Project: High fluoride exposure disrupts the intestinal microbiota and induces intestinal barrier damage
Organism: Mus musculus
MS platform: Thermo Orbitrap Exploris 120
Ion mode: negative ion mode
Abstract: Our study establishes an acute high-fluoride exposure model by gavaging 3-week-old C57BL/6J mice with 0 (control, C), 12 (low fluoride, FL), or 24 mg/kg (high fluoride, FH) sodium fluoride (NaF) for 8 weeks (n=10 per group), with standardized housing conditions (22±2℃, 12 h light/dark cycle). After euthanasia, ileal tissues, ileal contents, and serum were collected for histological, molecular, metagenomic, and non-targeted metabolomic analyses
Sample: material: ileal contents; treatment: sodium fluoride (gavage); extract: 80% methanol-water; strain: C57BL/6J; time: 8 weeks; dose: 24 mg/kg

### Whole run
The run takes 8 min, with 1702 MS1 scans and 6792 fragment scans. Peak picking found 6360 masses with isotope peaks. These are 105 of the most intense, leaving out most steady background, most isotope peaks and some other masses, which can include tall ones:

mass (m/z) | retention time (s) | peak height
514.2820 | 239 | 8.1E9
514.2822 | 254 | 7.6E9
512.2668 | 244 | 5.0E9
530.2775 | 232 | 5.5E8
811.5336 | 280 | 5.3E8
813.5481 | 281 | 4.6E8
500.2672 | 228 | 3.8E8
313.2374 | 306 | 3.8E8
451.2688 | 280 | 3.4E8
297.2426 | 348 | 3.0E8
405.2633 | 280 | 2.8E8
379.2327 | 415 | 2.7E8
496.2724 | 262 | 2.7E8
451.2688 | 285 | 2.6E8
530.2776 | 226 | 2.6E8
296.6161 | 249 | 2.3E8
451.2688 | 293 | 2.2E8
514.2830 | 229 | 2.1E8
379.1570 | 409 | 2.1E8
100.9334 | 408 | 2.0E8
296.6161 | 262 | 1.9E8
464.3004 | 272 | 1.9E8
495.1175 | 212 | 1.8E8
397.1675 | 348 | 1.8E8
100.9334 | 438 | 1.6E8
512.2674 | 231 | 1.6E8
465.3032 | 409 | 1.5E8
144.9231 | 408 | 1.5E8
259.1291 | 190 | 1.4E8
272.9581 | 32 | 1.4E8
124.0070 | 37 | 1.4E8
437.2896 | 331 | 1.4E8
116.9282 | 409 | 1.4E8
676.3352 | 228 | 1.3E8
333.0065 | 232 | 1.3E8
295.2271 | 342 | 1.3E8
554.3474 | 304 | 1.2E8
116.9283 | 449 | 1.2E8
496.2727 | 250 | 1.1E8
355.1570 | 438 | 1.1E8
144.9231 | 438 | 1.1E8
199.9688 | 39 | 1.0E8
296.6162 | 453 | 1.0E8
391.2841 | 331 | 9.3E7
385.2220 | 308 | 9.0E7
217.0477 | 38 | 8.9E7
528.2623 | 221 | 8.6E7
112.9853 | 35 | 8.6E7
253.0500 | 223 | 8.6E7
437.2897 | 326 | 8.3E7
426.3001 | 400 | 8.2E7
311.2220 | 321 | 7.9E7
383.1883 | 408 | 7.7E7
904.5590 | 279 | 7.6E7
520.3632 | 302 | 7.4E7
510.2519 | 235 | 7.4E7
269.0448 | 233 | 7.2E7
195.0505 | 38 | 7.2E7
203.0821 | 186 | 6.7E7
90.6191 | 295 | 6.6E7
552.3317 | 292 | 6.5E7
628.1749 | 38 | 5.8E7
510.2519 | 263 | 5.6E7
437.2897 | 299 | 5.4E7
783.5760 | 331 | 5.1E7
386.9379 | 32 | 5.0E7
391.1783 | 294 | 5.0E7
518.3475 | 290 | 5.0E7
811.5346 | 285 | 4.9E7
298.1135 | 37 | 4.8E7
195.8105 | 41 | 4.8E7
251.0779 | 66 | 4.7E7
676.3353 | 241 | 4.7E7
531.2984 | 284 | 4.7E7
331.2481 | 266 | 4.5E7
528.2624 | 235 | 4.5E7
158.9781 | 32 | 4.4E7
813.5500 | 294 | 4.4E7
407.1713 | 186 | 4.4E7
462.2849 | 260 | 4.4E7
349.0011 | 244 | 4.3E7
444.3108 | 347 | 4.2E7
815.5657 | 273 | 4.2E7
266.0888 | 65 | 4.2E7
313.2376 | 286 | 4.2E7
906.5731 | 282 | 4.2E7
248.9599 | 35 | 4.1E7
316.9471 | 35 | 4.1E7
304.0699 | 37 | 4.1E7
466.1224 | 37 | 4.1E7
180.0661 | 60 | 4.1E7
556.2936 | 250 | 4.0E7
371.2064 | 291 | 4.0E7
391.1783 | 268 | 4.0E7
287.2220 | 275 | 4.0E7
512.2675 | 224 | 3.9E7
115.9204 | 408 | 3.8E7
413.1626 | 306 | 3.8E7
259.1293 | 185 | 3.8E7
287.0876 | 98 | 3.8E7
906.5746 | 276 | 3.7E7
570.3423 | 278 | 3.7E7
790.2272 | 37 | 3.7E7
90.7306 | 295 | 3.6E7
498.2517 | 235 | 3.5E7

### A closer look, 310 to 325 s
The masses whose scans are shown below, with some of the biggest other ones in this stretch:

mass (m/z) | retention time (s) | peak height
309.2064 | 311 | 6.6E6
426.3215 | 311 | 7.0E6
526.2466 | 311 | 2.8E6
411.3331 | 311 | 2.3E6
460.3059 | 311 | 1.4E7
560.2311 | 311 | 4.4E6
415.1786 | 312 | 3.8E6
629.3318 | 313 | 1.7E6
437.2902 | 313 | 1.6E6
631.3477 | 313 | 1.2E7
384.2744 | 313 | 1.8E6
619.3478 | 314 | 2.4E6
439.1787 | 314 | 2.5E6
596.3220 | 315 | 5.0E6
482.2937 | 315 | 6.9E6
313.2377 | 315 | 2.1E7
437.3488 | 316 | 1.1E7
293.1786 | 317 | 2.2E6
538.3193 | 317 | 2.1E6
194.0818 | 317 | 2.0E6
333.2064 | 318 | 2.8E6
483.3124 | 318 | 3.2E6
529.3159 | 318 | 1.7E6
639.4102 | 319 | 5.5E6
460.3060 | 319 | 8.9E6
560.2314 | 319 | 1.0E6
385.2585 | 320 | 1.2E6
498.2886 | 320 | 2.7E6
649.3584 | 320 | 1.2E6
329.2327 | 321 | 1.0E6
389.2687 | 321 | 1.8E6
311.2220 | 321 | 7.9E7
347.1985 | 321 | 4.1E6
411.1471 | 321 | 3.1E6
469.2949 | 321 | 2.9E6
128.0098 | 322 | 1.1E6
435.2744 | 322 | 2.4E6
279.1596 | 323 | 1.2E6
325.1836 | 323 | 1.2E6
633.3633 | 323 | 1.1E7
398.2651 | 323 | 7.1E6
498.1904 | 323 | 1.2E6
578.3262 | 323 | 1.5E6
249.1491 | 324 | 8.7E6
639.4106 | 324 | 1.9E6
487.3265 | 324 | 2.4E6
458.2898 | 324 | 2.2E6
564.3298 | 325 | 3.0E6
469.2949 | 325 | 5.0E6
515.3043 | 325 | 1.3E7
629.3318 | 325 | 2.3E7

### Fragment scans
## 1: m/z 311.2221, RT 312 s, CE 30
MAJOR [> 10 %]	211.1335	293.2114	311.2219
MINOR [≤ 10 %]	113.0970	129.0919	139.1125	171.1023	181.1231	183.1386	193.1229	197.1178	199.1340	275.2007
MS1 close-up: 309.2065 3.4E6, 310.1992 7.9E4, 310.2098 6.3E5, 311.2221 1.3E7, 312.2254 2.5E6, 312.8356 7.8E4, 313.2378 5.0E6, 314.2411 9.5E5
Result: Fragment formulas: 293.2114 C18H29O3-, 211.1335 C12H19O3-, 197.1178 C11H17O3-, 181.1231 C11H17O2-, 171.1023 C9H15O3-, 129.0919 C7H13O2-. Ion formula C18H31O4-; adduct and structure open.

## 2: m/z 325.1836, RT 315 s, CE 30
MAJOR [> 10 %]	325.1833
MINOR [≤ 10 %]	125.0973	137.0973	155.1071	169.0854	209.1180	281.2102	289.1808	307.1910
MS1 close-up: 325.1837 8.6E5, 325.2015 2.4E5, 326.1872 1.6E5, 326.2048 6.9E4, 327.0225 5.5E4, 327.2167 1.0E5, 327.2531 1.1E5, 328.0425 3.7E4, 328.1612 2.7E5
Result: Best ion formula, uncertain: C18H29O3S-. A better scan would help confirm this.

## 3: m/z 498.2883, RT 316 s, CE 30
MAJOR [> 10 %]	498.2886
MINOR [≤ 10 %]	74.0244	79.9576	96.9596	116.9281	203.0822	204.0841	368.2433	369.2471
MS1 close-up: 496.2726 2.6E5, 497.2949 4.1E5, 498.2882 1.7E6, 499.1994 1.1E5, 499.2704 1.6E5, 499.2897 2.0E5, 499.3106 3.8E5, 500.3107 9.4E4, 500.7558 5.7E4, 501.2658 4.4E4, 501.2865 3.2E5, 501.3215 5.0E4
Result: Neutral losses: C5H7NO3 to 369.2471. Best ion formula, uncertain: C26H44NO6S-. A better scan would help confirm this.

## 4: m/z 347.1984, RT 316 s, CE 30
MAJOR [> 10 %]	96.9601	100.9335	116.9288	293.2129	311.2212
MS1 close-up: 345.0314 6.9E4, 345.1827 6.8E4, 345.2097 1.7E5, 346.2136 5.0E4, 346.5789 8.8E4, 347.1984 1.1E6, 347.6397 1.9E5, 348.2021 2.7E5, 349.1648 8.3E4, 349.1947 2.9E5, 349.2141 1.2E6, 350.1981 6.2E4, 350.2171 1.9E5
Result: Neutral losses: HCl to 311.2212. Ion formula C18H32ClO4-; adduct and structure open. A better scan would help confirm this.

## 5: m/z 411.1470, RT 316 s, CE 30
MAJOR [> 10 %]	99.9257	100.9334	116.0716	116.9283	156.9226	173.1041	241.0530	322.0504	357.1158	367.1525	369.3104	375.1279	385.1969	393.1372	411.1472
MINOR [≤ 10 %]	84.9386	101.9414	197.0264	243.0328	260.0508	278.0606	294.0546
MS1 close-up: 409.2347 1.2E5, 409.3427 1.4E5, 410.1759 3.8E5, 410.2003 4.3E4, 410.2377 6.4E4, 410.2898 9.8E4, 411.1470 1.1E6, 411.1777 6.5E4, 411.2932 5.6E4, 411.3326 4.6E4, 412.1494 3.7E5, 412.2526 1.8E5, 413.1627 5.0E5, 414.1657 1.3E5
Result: Likely iron adduct ion: FeC16H34NO5Cl-.

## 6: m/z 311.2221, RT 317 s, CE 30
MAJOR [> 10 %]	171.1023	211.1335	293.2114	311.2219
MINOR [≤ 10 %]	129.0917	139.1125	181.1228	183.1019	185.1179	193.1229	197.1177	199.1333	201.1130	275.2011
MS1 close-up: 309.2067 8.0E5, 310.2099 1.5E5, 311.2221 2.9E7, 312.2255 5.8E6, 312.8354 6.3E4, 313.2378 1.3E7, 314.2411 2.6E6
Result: Peaks explained: 293.2114 C18H29O3-, 211.1335 C12H19O3-, 171.1023 C9H15O3-, 139.1125 C9H15O-. Ion formula C18H31O4-; adduct and structure open.

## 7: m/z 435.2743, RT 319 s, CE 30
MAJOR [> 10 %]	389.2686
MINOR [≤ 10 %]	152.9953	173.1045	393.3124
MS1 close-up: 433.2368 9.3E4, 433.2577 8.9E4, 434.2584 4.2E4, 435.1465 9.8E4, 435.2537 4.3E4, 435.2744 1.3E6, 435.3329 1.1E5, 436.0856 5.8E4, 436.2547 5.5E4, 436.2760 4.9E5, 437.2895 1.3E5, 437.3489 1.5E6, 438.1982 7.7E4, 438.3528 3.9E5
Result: Neutral losses: CH2O2 to 389.2686. Ion formula C25H39O6-; adduct and structure open. Class: Steroids and steroid derivatives. A better scan would help confirm this.

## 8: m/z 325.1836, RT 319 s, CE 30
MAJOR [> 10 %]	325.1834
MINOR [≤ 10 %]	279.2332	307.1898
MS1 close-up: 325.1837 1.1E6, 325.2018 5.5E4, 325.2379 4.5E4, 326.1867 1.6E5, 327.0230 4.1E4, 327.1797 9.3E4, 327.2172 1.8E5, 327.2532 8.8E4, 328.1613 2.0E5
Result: Best ion formula, uncertain: C18H29O3S-. A better scan would help confirm this.

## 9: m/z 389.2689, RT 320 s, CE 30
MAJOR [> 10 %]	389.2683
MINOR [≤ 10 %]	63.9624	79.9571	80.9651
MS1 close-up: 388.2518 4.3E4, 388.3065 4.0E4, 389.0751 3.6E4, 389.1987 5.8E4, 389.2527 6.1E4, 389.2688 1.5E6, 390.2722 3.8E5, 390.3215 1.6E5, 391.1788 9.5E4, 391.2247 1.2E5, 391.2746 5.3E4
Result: Ion formula C24H37O4-; adduct and structure open. A better scan would help confirm this.

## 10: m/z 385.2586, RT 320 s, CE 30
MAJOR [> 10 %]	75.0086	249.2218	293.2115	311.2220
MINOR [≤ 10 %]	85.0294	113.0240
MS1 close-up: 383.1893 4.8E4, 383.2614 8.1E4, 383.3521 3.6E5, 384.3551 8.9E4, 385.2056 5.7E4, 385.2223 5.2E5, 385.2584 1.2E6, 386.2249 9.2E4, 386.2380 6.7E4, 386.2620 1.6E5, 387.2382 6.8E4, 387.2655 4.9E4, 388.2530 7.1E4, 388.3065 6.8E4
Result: Fragments: 311.2220 C18H31O4-, 293.2115 C18H29O3-, 249.2218 C17H29O-, 75.0086 C2H3O3-. Ion formula C21H37O6-; adduct and structure open. Class: Fatty Acyls.

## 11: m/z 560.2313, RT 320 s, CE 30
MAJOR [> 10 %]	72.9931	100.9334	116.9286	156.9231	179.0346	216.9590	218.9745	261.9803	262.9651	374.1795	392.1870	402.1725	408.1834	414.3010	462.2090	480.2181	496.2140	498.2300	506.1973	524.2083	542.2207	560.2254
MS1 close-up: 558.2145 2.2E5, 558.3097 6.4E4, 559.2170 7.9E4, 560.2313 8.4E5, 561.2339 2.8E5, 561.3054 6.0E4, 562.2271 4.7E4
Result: Neutral losses: H2O to 542.2207. Small ions: 72.9931 C2HO3-. Formula: undetermined. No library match.

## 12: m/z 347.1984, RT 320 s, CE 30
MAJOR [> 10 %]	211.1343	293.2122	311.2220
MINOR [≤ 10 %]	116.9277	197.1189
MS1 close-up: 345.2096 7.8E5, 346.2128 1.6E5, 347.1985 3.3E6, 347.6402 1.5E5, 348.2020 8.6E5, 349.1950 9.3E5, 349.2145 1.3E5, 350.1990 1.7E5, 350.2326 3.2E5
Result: Neutral losses: HCl to 311.2220. Peaks explained: 311.2220 C18H31O4-, 293.2122 C18H29O3-, 211.1343 C12H19O3-. C18H32ClO4-; most likely C18H32O4 as [M+Cl]-. No structure assigned.

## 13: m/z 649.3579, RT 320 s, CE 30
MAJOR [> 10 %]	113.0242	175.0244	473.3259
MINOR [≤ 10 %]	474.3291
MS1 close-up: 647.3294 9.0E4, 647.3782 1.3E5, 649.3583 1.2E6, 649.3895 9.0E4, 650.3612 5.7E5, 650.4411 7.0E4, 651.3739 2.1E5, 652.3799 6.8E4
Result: Assigned ions: 473.3259 C29H45O5-, 175.0244 C6H7O6-, 113.0242 C5H5O3-. C35H53O11-; most likely C35H54O11 as [M-H]-. No structure assigned.

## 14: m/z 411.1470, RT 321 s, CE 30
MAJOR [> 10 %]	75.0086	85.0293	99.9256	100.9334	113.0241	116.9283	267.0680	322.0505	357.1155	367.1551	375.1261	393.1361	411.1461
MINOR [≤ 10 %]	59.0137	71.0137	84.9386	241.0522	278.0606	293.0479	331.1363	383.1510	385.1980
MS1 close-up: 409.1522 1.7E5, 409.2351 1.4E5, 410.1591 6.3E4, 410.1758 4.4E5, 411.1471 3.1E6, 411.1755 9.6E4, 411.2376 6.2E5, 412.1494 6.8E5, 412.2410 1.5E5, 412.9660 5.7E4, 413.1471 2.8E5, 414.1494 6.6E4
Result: Likely iron adduct ion: FeC16H34NO5Cl-.

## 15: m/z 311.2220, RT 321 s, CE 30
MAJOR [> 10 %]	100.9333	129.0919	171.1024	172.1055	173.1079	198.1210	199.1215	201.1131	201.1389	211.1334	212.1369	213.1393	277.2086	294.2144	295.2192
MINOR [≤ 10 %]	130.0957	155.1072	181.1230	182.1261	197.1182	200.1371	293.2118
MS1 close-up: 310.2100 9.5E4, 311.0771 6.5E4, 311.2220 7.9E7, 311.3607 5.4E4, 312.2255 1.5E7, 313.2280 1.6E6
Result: Comes out with scan 12, and together they fit one molecule, C18H32O4, as [M+Cl]- there and [M-H]- here. The ion is then C18H31O4-.

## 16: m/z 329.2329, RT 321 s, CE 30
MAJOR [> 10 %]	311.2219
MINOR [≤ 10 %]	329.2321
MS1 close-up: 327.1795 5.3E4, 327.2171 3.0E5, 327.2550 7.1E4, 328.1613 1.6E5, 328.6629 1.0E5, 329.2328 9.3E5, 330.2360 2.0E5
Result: C18H33O5-; most likely C18H34O5 as [M-H]-. No structure assigned. Class: Fatty Acyls.

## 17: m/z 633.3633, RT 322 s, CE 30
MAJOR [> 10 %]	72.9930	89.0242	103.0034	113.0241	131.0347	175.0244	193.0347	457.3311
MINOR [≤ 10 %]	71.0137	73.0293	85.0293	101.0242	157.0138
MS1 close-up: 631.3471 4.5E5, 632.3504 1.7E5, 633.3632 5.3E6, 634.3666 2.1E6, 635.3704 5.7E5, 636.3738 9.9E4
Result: Fragments: 193.0347 C6H9O7-, 113.0241 C5H5O3-. C35H53O10-; most likely C35H54O10 as [M-H]-. No structure assigned.

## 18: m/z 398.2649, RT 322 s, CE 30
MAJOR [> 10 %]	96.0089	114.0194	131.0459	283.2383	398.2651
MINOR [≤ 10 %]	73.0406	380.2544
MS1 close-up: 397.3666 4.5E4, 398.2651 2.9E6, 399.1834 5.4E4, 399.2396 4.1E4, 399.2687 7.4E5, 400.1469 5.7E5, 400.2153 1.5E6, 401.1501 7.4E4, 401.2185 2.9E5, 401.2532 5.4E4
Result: Peaks explained: 283.2383 C16H31N2O2-, 114.0194 C4H4NO3-, 96.0089 C4H2NO2-. Ion formula C20H36N3O5-; adduct and structure open. Class: Carboxylic acids and derivatives.

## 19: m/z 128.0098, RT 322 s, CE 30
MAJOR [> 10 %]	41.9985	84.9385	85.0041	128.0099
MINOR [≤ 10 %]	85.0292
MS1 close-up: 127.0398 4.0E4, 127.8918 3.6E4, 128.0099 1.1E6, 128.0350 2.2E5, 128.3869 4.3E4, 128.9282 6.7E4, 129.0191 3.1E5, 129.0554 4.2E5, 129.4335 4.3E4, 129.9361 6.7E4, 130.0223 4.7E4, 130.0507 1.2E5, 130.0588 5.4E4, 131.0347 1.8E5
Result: Ion formula C3H2N3O3-; adduct and structure open.

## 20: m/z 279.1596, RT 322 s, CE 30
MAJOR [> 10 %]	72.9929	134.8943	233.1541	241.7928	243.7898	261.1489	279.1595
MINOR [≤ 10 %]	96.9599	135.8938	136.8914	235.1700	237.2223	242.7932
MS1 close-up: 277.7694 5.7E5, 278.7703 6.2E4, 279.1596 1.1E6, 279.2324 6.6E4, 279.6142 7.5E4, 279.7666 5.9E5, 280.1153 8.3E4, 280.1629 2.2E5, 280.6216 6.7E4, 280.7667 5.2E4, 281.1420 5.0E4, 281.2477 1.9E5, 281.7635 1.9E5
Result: Fragment formulas: 261.1489 C16H21O3-, 235.1700 C15H23O2-, 233.1541 C15H21O2-, 72.9929 C2HO3-. Ion formula C16H23O4-; adduct and structure open.

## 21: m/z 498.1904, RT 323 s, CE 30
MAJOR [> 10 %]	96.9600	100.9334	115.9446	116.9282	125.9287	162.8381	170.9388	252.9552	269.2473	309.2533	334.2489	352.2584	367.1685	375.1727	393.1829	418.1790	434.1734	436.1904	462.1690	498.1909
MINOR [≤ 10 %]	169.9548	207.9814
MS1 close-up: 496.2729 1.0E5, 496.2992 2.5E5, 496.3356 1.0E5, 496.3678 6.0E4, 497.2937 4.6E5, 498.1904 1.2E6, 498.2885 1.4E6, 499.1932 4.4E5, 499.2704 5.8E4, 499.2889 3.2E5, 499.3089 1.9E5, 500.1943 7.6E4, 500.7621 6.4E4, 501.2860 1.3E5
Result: Formula: undetermined. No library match. The spectrum may be mixed.

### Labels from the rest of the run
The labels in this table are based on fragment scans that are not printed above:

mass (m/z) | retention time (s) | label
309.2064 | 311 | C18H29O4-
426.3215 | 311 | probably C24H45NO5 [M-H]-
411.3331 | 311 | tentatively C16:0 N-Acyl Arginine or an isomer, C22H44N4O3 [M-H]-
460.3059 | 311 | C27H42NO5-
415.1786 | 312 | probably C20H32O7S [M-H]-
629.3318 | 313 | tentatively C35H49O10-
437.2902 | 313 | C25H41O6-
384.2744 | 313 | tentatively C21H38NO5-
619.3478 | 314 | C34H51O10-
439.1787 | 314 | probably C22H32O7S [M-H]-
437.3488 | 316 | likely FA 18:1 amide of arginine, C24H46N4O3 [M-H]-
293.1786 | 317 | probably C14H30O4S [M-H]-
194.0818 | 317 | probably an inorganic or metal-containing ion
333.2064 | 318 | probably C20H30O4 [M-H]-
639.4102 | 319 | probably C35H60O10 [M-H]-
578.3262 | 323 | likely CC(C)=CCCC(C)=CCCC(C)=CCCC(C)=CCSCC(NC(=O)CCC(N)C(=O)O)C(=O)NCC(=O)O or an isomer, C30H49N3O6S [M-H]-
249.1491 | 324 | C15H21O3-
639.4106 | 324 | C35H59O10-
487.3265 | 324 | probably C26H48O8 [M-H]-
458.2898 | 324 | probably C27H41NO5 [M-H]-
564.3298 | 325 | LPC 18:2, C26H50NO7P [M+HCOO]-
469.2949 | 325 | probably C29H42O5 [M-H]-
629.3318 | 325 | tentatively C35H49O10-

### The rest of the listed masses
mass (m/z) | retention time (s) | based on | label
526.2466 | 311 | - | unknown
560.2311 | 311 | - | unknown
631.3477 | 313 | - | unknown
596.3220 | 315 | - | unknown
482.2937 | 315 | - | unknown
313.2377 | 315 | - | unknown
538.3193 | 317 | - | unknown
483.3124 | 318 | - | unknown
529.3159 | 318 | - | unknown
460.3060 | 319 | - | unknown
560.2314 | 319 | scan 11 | unknown
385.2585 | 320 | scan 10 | C21H37O6-
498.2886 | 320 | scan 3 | tentatively C26H44NO6S-
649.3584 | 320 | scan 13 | probably C35H54O11 [M-H]-
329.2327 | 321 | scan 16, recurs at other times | probably C18H34O5 [M-H]- (perhaps background, or a peak's tail)
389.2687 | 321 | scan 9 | probably C24H37O4-
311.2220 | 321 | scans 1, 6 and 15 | probably C18H32O4 [M-H]- (the spectrum may be mixed)
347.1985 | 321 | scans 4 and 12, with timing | probably [M+Cl]- of the molecule that gives 311.2220 (C18H32O4)
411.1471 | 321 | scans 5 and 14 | probably an iron adduct ion
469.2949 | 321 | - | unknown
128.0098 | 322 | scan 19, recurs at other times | C3H2N3O3- (perhaps background, or a peak's tail)
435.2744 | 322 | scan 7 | probably C25H39O6-
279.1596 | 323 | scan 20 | C16H23O4-
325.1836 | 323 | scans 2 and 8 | tentatively C18H29O3S-
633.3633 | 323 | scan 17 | probably C35H54O10 [M-H]-
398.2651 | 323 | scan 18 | C20H36N3O5-
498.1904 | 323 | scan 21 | unknown
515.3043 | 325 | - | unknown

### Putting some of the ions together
- At 321 s, 2 masses probably come from one molecule, C18H32O4: 311.2220 [M-H]- and 347.1985 [M+Cl]-.